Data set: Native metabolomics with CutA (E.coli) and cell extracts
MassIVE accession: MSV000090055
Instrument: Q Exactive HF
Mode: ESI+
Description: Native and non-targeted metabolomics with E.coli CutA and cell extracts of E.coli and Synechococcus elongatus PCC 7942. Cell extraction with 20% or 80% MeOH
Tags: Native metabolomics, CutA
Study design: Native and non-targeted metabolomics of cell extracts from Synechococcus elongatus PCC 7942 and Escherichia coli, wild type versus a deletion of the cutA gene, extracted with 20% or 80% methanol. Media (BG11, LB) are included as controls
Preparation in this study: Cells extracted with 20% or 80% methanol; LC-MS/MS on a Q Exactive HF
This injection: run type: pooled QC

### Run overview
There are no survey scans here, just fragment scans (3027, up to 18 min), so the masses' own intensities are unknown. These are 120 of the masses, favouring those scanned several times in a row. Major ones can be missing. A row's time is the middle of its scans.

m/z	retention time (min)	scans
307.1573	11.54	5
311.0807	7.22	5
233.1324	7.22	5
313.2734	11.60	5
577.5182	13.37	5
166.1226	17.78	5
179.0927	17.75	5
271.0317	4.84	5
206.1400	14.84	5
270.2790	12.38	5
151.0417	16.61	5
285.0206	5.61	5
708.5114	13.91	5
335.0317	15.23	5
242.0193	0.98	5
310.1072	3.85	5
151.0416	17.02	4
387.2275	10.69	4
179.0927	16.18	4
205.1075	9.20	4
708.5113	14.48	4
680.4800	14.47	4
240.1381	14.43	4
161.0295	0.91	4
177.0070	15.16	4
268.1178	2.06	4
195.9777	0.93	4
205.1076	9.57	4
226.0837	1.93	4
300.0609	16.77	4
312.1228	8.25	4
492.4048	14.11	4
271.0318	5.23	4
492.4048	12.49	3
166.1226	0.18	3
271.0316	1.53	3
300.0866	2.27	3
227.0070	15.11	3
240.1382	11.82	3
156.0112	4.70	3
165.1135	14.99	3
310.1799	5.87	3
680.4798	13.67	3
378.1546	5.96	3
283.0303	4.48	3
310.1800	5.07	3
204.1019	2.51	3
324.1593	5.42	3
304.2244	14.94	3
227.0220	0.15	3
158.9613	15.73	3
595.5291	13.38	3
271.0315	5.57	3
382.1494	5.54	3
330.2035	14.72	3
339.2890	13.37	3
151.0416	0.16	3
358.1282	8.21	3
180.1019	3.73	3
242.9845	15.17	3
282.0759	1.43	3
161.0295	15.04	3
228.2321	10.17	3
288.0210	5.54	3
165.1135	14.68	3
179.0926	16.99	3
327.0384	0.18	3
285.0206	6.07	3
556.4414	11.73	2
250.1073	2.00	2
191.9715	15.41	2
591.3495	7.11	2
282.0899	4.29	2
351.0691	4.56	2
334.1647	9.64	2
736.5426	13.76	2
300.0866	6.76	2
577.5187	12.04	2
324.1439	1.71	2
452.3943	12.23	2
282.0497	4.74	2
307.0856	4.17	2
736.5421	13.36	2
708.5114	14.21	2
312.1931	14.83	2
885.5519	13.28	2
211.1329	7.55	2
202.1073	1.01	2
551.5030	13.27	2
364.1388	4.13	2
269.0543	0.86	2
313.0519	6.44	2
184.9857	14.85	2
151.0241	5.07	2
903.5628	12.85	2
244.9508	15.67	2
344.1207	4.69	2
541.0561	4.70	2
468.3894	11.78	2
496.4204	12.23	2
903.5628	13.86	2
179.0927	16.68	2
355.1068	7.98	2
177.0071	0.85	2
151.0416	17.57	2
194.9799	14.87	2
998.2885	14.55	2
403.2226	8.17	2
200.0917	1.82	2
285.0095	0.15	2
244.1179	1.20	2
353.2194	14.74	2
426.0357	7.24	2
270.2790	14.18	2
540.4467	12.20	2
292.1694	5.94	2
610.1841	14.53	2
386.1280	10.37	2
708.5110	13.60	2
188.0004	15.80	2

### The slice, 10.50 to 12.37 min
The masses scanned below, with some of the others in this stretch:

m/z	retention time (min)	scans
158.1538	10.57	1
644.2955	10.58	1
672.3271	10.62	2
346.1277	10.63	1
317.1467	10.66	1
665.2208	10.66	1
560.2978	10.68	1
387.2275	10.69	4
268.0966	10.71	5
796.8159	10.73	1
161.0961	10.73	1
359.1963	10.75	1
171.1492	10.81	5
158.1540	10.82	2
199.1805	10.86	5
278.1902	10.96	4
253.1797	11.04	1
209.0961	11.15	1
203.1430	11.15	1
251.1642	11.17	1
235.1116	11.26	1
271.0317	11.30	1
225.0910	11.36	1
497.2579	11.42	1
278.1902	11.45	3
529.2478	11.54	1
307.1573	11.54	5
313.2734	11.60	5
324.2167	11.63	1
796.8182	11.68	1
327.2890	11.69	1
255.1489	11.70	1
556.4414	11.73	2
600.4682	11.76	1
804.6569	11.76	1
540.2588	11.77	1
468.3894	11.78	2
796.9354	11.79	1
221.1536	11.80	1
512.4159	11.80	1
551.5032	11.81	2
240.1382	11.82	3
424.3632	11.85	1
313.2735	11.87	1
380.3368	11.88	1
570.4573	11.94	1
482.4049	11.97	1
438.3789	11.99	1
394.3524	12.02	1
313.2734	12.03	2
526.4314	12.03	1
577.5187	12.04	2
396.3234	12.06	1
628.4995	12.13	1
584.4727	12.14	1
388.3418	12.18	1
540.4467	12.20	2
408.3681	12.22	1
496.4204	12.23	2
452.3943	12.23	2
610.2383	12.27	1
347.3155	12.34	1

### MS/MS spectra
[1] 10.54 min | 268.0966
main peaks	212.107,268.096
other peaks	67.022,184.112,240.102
The ion is C16H14NO3+. Confidence 1.00. Class: Coumarins and derivatives.
Fragment ions:
268.096 precursor
240.102 C15H14NO2+ (loss of CO)
212.107 C14H14NO+ (loss of C2O2)
184.112 C13H14N+ (loss of C3O3)

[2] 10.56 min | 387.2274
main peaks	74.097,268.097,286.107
Ion formula probably C22H31N2O4+. Some main peaks are unassigned, so the spectrum may be mixed.

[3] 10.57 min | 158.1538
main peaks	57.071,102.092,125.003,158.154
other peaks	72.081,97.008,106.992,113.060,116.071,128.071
The ion is C9H20NO+. Confidence 1.00.
Fragment ions:
158.154 precursor
102.092 C5H12NO+ (loss of C4H8)
72.081 C4H10N+ (loss of C5H10O)
57.071 C4H9+ (loss of C5H11NO)

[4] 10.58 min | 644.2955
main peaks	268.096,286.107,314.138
Tentative formulas, best first: C32H48NNaO9P+ 0.27.

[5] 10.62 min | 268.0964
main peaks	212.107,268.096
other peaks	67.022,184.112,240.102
The ion is C16H14NO3+. Confidence 1.00. Class: Coumarins and derivatives.
Fragment ions:
268.096 precursor
240.102 C15H14NO2+ (loss of CO)
212.107 C14H14NO+ (loss of C2O2)
184.112 C13H14N+ (loss of C3O3)

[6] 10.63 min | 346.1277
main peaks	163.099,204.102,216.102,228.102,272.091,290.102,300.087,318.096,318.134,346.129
The ion is C18H20NO6+. Confidence 0.99.
Fragment ions:
346.129 precursor
318.134 C17H20NO5+ (loss of CO)
300.087 C16H14NO5+ (loss of C2H6O)
290.102 C15H16NO5+ (loss of C3H4O)
272.091 C15H14NO4+ (loss of C3H6O2)
228.102 C14H14NO2+ (loss of C4H6O4)
216.102 C13H14NO2+ (loss of C5H6O4)
204.102 C12H14NO2+ (loss of C6H6O4)
163.099 C10H13NO+•

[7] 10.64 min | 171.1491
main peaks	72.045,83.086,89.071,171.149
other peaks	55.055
C9H19N2O+; most likely C9H18N2O as [M+H]+. No structure assigned. Confidence 0.90.
Fragment ions:
171.149 precursor
89.071 C3H9N2O+ (loss of C6H10)
83.086 C6H11+ (loss of C3H8N2O)
72.045 C3H6NO+ (loss of C6H13N)
55.055 C4H7+ (loss of C5H12N2O)
Structure candidates for C9H18N2O [M+H]+, most likely first:
3-Cyclohexyl-1,1-dimethylurea, CN(C)C(=O)NC1CCCCC1 28%
not listed 72%

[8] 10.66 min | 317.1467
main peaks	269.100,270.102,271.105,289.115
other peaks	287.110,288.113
Neutral losses: C2H4 to 289.115, C2H6O to 271.105.

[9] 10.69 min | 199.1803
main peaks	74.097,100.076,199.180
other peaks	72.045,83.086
C11H23N2O+; most likely C11H22N2O as [M+H]+. No structure assigned. Confidence 0.96. Class: Organic carbonic acids and derivatives.
Fragment ions:
199.180 precursor
100.076 C5H10NO+ (loss of C6H13N)
83.086 C6H11+ (loss of C5H12N2O)
74.097 C4H12N+ (loss of C7H11NO)
72.045 C3H6NO+ (loss of C8H17N)
Structure candidates for C11H22N2O [M+H]+, most likely first:
3-cyclohexyl-1,1-diethylurea, CCN(CC)C(=O)NC1CCCCC1 20%
not listed 80%

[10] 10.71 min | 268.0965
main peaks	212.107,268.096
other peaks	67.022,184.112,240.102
The ion is C16H14NO3+. Confidence 1.00. Class: Coumarins and derivatives.
Fragment ions:
268.096 precursor
240.102 C15H14NO2+ (loss of CO)
212.107 C14H14NO+ (loss of C2O2)
184.112 C13H14N+ (loss of C3O3)

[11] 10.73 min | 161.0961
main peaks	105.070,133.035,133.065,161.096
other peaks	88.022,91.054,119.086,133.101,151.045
The ion is C11H13O+. Confidence 1.00.
Fragment ions:
161.096 precursor
133.101 C10H13+ (loss of CO)
133.065 C9H9O+ (loss of C2H4)
119.086 C9H11+ (loss of C2H2O)
105.070 C8H9+ (loss of C3H4O)
91.054 C7H7+ (loss of C4H6O)

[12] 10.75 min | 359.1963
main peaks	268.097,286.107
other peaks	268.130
Ion formula probably C20H27N2O4+. Some main peaks are unassigned, so the spectrum may be mixed.

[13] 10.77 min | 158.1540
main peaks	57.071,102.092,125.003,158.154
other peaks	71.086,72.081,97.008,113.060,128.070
C9H20NO+; most likely C9H19NO as [M+H]+. No structure assigned. Confidence 0.93.
Fragment ions:
158.154 precursor
102.092 C5H12NO+ (loss of C4H8)
72.081 C4H10N+ (loss of C5H10O)
71.086 C5H11+ (loss of C4H9NO)
57.071 C4H9+ (loss of C5H11NO)

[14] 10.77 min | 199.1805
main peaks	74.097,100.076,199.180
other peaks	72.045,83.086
C11H23N2O+; most likely C11H22N2O as [M+H]+. No structure assigned. Confidence 0.96. Class: Organic carbonic acids and derivatives.
Fragment ions:
199.180 precursor
100.076 C5H10NO+ (loss of C6H13N)
83.086 C6H11+ (loss of C5H12N2O)
74.097 C4H12N+ (loss of C7H11NO)
72.045 C3H6NO+ (loss of C8H17N)
Structure candidates for C11H22N2O [M+H]+, most likely first:
3-cyclohexyl-1,1-diethylurea, CCN(CC)C(=O)NC1CCCCC1 20%
not listed 80%

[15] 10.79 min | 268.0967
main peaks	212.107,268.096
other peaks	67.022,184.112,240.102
The ion is C16H14NO3+. Confidence 1.00. Class: Coumarins and derivatives.
Fragment ions:
268.096 precursor
240.102 C15H14NO2+ (loss of CO)
212.107 C14H14NO+ (loss of C2O2)
184.112 C13H14N+ (loss of C3O3)

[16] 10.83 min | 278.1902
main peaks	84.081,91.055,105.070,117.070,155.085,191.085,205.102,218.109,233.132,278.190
The ion is C20H24N+. Confidence 1.00.
Fragment ions:
278.190 precursor
233.132 C18H17+ (loss of C2H7N)
218.109 C17H14+•
205.102 C16H13+ (loss of C4H11N)
191.085 C15H11+ (loss of C5H13N)
155.085 C12H11+ (loss of C8H13N)
117.070 C9H9+ (loss of C11H15N)
105.070 C8H9+ (loss of C12H15N)
91.055 C7H7+ (loss of C13H17N)
84.081 C5H10N+ (loss of C15H14)

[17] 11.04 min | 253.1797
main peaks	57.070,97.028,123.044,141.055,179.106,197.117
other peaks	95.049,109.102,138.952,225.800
C15H25O3+; most likely C15H24O3 as [M+H]+. No structure assigned. Confidence 0.94.
Fragment ions:
197.117 C11H17O3+ (loss of C4H8)
179.106 C11H15O2+ (loss of C4H10O)
141.055 C7H9O3+ (loss of C8H16)
123.044 C7H7O2+ (loss of C8H18O)
109.102 C8H13+ (loss of C7H12O3)
97.028 C5H5O2+ (loss of C10H20O)
95.049 C6H7O+ (loss of C9H18O2)
57.070 C4H9+ (loss of C11H16O3)
Structure candidates for C15H24O3 [M+H]+, most likely first:
5,7-ditert-butyl-8-oxabicyclo[3.2.1]octane-3,6-dione, CC(C)(C)C1C(=O)C2(C(C)(C)C)CC(=O)CC1O2 7%
CC(C)(C)CC(=O)C=CC=CC(=O)OC(C)(C)C (in silico) 4%
not listed 89%

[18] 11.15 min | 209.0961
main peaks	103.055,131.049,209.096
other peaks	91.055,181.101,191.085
C15H13O+; most likely C15H12O as [M+H]+. No structure assigned. Confidence 0.97.
Fragment ions:
209.096 precursor
191.085 C15H11+ (loss of H2O)
181.101 C14H13+ (loss of CO)
131.049 C9H7O+ (loss of C6H6)
103.055 C8H7+ (loss of C7H6O)
91.055 C7H7+ (loss of C8H6O)
Structure candidates for C15H12O [M+H]+, most likely first:
Chalcone, O=C(C=Cc1ccccc1)c1ccccc1 9%
3,3-diphenylprop-1-en-1-one, O=C=CC(c1ccccc1)c1ccccc1 8%
not listed 83%

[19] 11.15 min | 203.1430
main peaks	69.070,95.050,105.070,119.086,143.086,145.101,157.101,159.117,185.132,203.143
The ion is C14H19O+. Confidence 1.00.
Fragment ions:
203.143 precursor
185.132 C14H17+ (loss of H2O)
159.117 C12H15+ (loss of C2H4O)
157.101 C12H13+ (loss of C2H6O)
145.101 C11H13+ (loss of C3H6O)
143.086 C11H11+ (loss of C3H8O)
119.086 C9H11+ (loss of C5H8O)
105.070 C8H9+ (loss of C6H10O)
95.050 C6H7O+ (loss of C8H12)
69.070 C5H9+ (loss of C9H10O)

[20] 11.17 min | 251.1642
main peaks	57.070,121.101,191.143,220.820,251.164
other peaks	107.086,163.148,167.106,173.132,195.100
The ion is C15H23O3+. Confidence 1.00.
Fragment ions:
251.164 precursor
191.143 C13H19O+ (loss of C2H4O2)
167.106 C10H15O2+ (loss of C5H8O)
163.148 C12H19+ (loss of C3H4O3)
121.101 C9H13+ (loss of C6H10O3)
107.086 C8H11+ (loss of C7H12O3)
57.070 C4H9+ (loss of C11H14O3)

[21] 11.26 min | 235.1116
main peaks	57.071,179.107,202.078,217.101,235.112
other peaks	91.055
C17H15O+; most likely C17H14O as [M+H]+. No structure assigned. Confidence 0.93.
Fragment ions:
235.112 precursor
217.101 C17H13+ (loss of H2O)
202.078 C16H10+•
91.055 C7H7+ (loss of C10H8O)
Structure candidates for C17H14O [M+H]+, most likely first:
CC(=O)C1c2ccccc2C=Cc2ccccc21 43%
CC12CC(=O)C(c3ccccc31)c1ccccc12 8%
CC(=O)C12CC(c3ccccc31)c1ccccc12 5%
CC(=O)c1ccccc1C1C=Cc2ccccc21 (in silico) 3%
not listed 41%

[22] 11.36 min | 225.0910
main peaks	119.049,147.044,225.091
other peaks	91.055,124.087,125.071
Tentatively 4-Hydroxychalcone, O=C(C=Cc1ccc(O)cc1)c1ccccc1 or a related isomer (C15H12O2, [M+H]+). Confidence 0.66.
Fragment ions:
225.091 precursor
147.044 C9H7O2+ (loss of C6H6)
119.049 C8H7O+ (loss of C7H6O)
91.055 C7H7+ (loss of C8H6O2)
Structure candidates for C15H12O2 [M+H]+, most likely first:
4-Hydroxychalcone, O=C(C=Cc1ccc(O)cc1)c1ccccc1 11%
3-methyl-3-phenyl-1-benzofuran-2-one, CC1(c2ccccc2)C(=O)Oc2ccccc21 4%
3-(3-hydroxyphenyl)-1-phenylprop-2-en-1-one, O=C(C=Cc1cccc(O)c1)c1ccccc1 3%
not listed 82%

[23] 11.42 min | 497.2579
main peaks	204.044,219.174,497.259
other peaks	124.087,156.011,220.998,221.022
Low-mass fragments fit 124.087 C6H10N3+. Tentative formulas, best first: C27H37N4O3S+ 0.23.

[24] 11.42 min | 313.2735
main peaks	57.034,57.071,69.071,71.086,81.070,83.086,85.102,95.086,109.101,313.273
The ion is C19H37O3+. Confidence 1.00. Class: Glycerolipids.
Fragment ions:
313.273 precursor
109.101 C8H13+
95.086 C7H11+
85.102 C6H13+
83.086 C6H11+
81.070 C6H9+
71.086 C5H11+
69.071 C5H9+
57.071 C4H9+
57.034 C3H5O+

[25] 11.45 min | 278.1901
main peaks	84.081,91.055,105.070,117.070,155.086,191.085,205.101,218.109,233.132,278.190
The ion is C20H24N+. Confidence 1.00. Class: Dibenzocycloheptenes.
Fragment ions:
278.190 precursor
218.109 C17H14+•
205.101 C16H13+ (loss of C4H11N)
191.085 C15H11+ (loss of C5H13N)
155.086 C12H11+ (loss of C8H13N)
117.070 C9H9+ (loss of C11H15N)
105.070 C8H9+ (loss of C12H15N)
91.055 C7H7+ (loss of C13H17N)
84.081 C5H10N+ (loss of C15H14)

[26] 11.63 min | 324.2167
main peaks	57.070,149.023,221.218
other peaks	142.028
The ion is C18H30NO4+. Confidence 0.98.
Fragment ions:
149.023 C8H5O3+
57.070 C4H9+

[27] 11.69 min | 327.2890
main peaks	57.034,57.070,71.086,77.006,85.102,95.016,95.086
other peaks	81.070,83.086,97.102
Low-mass fragments fit 97.102 C7H13+, 95.086 C7H11+, 85.102 C6H13+, 83.086 C6H11+, 81.070 C6H9+, 57.070 C4H9+.

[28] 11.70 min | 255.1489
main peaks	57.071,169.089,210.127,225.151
C16H19N2O+; most likely C16H18N2O as [M+H]+. No structure assigned. Confidence 0.99. Class: Benzene and substituted derivatives.
Fragment ions:
210.127 C15H16N+ (loss of CH3NO)
169.089 C12H11N+•
57.071 C4H9+ (loss of C12H10N2O)
Structure candidates for C16H18N2O [M+H]+, most likely first:
N-(4-tert-butylphenyl)-N-phenylnitrous amide, CC(C)(C)c1ccc(N(N=O)c2ccccc2)cc1 48%
not listed 52%

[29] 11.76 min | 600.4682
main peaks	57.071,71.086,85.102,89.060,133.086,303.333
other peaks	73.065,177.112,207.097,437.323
C30H62O10, seen as [M+NH4]+. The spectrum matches Polidocanol, CCCCCCCCCCCCOCCOCCOCCOCCOCCOCCOCCOCCOCCO (MSI level 2). Branching and double-bond position are not determined by this spectrum. Class: Organooxygen compounds.
Fragment ions:
177.112 C8H17O4+
133.086 C6H13O3+
89.060 C4H9O2+
85.102 C6H13+
73.065 C4H9O+
71.086 C5H11+
57.071 C4H9+

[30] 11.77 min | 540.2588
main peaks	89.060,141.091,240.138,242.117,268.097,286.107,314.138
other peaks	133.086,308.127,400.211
Low-mass fragments fit 141.091 C8H13O2+, 133.086 C6H13O3+, 89.060 C4H9O2+.

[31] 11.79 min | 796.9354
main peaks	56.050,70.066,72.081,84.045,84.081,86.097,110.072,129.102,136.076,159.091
Low-mass fragments fit 136.076 C8H10NO+, 129.102 C6H13N2O+, 110.072 C5H8N3+, 86.097 C5H12N+, 84.081 C5H10N+, 84.045 C4H6NO+, 72.081 C4H10N+, 70.066 C4H8N+. Possible markers: 136.076 (tyrosine immonium), 110.072 (histidine immonium), 86.097 (leucine or isoleucine immonium).

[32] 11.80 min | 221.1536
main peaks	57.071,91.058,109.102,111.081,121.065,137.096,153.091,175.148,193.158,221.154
The ion is C14H21O2+. Confidence 1.00.
Fragment ions:
221.154 precursor
193.158 C13H21O+ (loss of CO)
175.148 C13H19+ (loss of CH2O2)
153.091 C9H13O2+ (loss of C5H8)
137.096 C9H13O+ (loss of C5H8O)
121.065 C8H9O+ (loss of C6H12O)
111.081 C7H11O+ (loss of C7H10O)
109.102 C8H13+ (loss of C6H8O2)
57.071 C4H9+ (loss of C10H12O2)

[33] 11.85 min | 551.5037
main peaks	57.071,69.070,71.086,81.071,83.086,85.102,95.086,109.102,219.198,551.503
The ion is C35H67O4+. Confidence 1.00. Class: Glycerolipids.
Fragment ions:
551.503 precursor
109.102 C8H13+
95.086 C7H11+
85.102 C6H13+
83.086 C6H11+
81.071 C6H9+
71.086 C5H11+
69.070 C5H9+
57.071 C4H9+

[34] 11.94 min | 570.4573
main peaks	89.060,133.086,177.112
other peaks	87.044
C29H64NO9+; most likely C29H60O9 as [M+NH4]+. No structure assigned. Confidence 0.95.
Fragment ions:
177.112 C8H17O4+
133.086 C6H13O3+
89.060 C4H9O2+
87.044 C4H7O2+
Structure candidates for C29H60O9 [M+NH4]+, most likely first:
CCCCCCCCCCCC(C)OCCOCCOCCOCCOCCOCCOCCOCCO 26%
CCCCCCCCCCCCCOCCOCCOCCOCCOCCOCCOCCOCCO 14%
CCCCCCCCCCC(CC)OCCOCCOCCOCCOCCOCCOCCOCCO (in silico) 4%
CCCCCCC(CCCCCC)OCCOCCOCCOCCOCCOCCOCCOCCO (in silico) 3%
not listed 53%

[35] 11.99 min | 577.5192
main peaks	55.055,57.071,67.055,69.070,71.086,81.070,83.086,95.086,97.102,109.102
The ion is C37H69O4+. Confidence 1.00.
Fragment ions:
109.102 C8H13+
97.102 C7H13+
95.086 C7H11+
83.086 C6H11+
81.070 C6H9+
71.086 C5H11+
69.070 C5H9+
67.055 C5H7+
57.071 C4H9+
55.055 C4H7+

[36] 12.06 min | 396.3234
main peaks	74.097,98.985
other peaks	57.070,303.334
Low-mass fragments fit 74.097 C4H12N+, 57.070 C4H9+.

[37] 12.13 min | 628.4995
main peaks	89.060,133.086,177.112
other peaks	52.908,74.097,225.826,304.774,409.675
Tentatively CCCCCCCCCCCCCCOCCOCCOCCOCCOCCOCCOCCOCCOCCO or a related isomer (C32H66O10, [M+NH4]+). Confidence 0.64.
Fragment ions:
177.112 C8H17O4+
133.086 C6H13O3+
89.060 C4H9O2+

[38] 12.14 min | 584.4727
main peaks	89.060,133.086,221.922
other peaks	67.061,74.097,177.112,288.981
Tentatively CCCCCCCCCCCCCCOCCOCCOCCOCCOCCOCCOCCOCCO or a related isomer (C30H62O9, [M+NH4]+). Confidence 0.58. Class: Organooxygen compounds.
Fragment ions:
177.112 C8H17O4+
133.086 C6H13O3+
89.060 C4H9O2+

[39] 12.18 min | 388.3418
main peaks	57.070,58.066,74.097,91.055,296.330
Ion formula probably C22H46NO4+. Confidence 0.87.
Fragment ions:
91.055 C7H7+
74.097 C4H12N+
58.066 C3H8N+
57.070 C4H9+

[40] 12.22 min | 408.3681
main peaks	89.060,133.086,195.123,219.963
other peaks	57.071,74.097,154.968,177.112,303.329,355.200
Tentatively 2-[2-[2-(2-tetradecoxyethoxy)ethoxy]ethoxy]ethanol, CCCCCCCCCCCCCCOCCOCCOCCOCCO or a related isomer (C22H46O5, [M+NH4]+). Confidence 0.51. Class: Organooxygen compounds.
Fragment ions:
195.123 C8H19O5+
57.071 C4H9+
Structure candidates for C22H46O5 [M+NH4]+, most likely first:
2-[2-[2-(2-tetradecoxyethoxy)ethoxy]ethoxy]ethanol, CCCCCCCCCCCCCCOCCOCCOCCOCCO 49%
not listed 51%

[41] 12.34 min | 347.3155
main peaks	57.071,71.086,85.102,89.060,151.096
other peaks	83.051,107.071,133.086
Likely 2-[2-(2-tetradecoxyethoxy)ethoxy]ethanol, CCCCCCCCCCCCCCOCCOCCOCCO or a close isomer (C20H42O4, [M+H]+). Confidence 0.71. Class: Organooxygen compounds.
Fragment ions:
151.096 C6H15O4+ (loss of C14H28)
107.071 C4H11O3+
85.102 C6H13+
71.086 C5H11+
57.071 C4H9+

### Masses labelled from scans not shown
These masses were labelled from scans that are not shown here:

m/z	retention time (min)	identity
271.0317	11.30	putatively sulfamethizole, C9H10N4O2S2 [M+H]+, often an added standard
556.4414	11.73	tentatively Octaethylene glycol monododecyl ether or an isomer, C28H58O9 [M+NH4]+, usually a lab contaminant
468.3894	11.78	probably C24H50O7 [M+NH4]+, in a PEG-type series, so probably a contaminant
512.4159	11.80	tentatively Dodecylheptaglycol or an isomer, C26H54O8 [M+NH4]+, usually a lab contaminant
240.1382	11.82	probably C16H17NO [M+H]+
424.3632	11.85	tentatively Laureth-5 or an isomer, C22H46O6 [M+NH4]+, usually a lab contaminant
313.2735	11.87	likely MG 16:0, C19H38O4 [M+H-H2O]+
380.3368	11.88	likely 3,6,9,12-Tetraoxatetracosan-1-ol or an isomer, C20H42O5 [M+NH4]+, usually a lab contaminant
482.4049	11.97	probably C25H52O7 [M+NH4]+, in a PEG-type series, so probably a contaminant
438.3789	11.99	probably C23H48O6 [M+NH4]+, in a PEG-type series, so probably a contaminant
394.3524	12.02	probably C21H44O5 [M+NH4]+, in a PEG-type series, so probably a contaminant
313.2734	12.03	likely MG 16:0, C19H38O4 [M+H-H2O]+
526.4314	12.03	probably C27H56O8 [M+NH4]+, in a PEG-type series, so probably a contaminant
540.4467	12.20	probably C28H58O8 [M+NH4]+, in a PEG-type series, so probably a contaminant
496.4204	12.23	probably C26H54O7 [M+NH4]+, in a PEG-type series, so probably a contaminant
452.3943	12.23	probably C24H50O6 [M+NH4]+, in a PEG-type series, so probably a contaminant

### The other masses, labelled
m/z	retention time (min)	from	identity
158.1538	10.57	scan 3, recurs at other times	C9H20NO+ (perhaps background, or a peak's tail)
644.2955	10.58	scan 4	unlabelled
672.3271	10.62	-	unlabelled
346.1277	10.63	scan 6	C18H20NO6+
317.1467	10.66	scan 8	unlabelled
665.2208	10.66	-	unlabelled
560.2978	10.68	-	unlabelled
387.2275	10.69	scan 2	tentatively C22H31N2O4+ (the spectrum may be mixed)
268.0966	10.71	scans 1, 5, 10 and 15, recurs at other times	C16H14NO3+ (perhaps background, or a peak's tail)
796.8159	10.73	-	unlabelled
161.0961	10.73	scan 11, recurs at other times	C11H13O+ (perhaps background, or a peak's tail)
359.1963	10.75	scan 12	tentatively C20H27N2O4+ (the spectrum may be mixed)
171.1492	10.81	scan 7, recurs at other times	probably C9H18N2O [M+H]+ (perhaps background, or a peak's tail)
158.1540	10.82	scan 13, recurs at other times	probably C9H19NO [M+H]+ (perhaps background, or a peak's tail)
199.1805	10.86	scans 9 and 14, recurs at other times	probably C11H22N2O [M+H]+ (perhaps background, or a peak's tail)
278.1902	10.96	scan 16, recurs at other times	C20H24N+ (perhaps background, or a peak's tail)
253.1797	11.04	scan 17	probably C15H24O3 [M+H]+
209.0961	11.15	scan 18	probably C15H12O [M+H]+
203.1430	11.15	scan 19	C14H19O+
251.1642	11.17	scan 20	C15H23O3+
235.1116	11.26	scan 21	probably C17H14O [M+H]+
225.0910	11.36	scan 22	tentatively 4-Hydroxychalcone or an isomer, C15H12O2 [M+H]+
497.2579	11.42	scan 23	unlabelled
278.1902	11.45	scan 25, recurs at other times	C20H24N+ (perhaps background, or a peak's tail)
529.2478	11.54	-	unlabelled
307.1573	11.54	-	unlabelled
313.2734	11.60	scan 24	C19H37O3+
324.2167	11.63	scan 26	C18H30NO4+
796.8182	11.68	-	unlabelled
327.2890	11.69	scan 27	unlabelled
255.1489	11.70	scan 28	probably C16H18N2O [M+H]+
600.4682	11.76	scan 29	putatively Polidocanol or an isomer, C30H62O10 [M+NH4]+, usually a lab contaminant
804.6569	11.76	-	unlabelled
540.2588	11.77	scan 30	unlabelled
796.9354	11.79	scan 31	unlabelled
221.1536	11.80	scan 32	C14H21O2+
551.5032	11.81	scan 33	C35H67O4+
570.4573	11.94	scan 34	probably C29H60O9 [M+NH4]+, in a PEG-type series, so probably a contaminant
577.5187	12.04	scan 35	C37H69O4+
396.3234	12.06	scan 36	unlabelled
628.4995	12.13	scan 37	tentatively CCCCCCCCCCCCCCOCCOCCOCCOCCOCCOCCOCCOCCOCCO or an isomer, C32H66O10 [M+NH4]+, usually a lab contaminant
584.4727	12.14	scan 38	tentatively CCCCCCCCCCCCCCOCCOCCOCCOCCOCCOCCOCCOCCO or an isomer, C30H62O9 [M+NH4]+, usually a lab contaminant
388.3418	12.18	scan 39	tentatively C22H46NO4+
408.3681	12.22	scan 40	tentatively 2-[2-[2-(2-tetradecoxyethoxy)ethoxy]ethoxy]ethanol or an isomer, C22H46O5 [M+NH4]+, usually a lab contaminant
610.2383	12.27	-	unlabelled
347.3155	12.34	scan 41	likely 2-[2-(2-tetradecoxyethoxy)ethoxy]ethanol or an isomer, C20H42O4 [M+H]+, usually a lab contaminant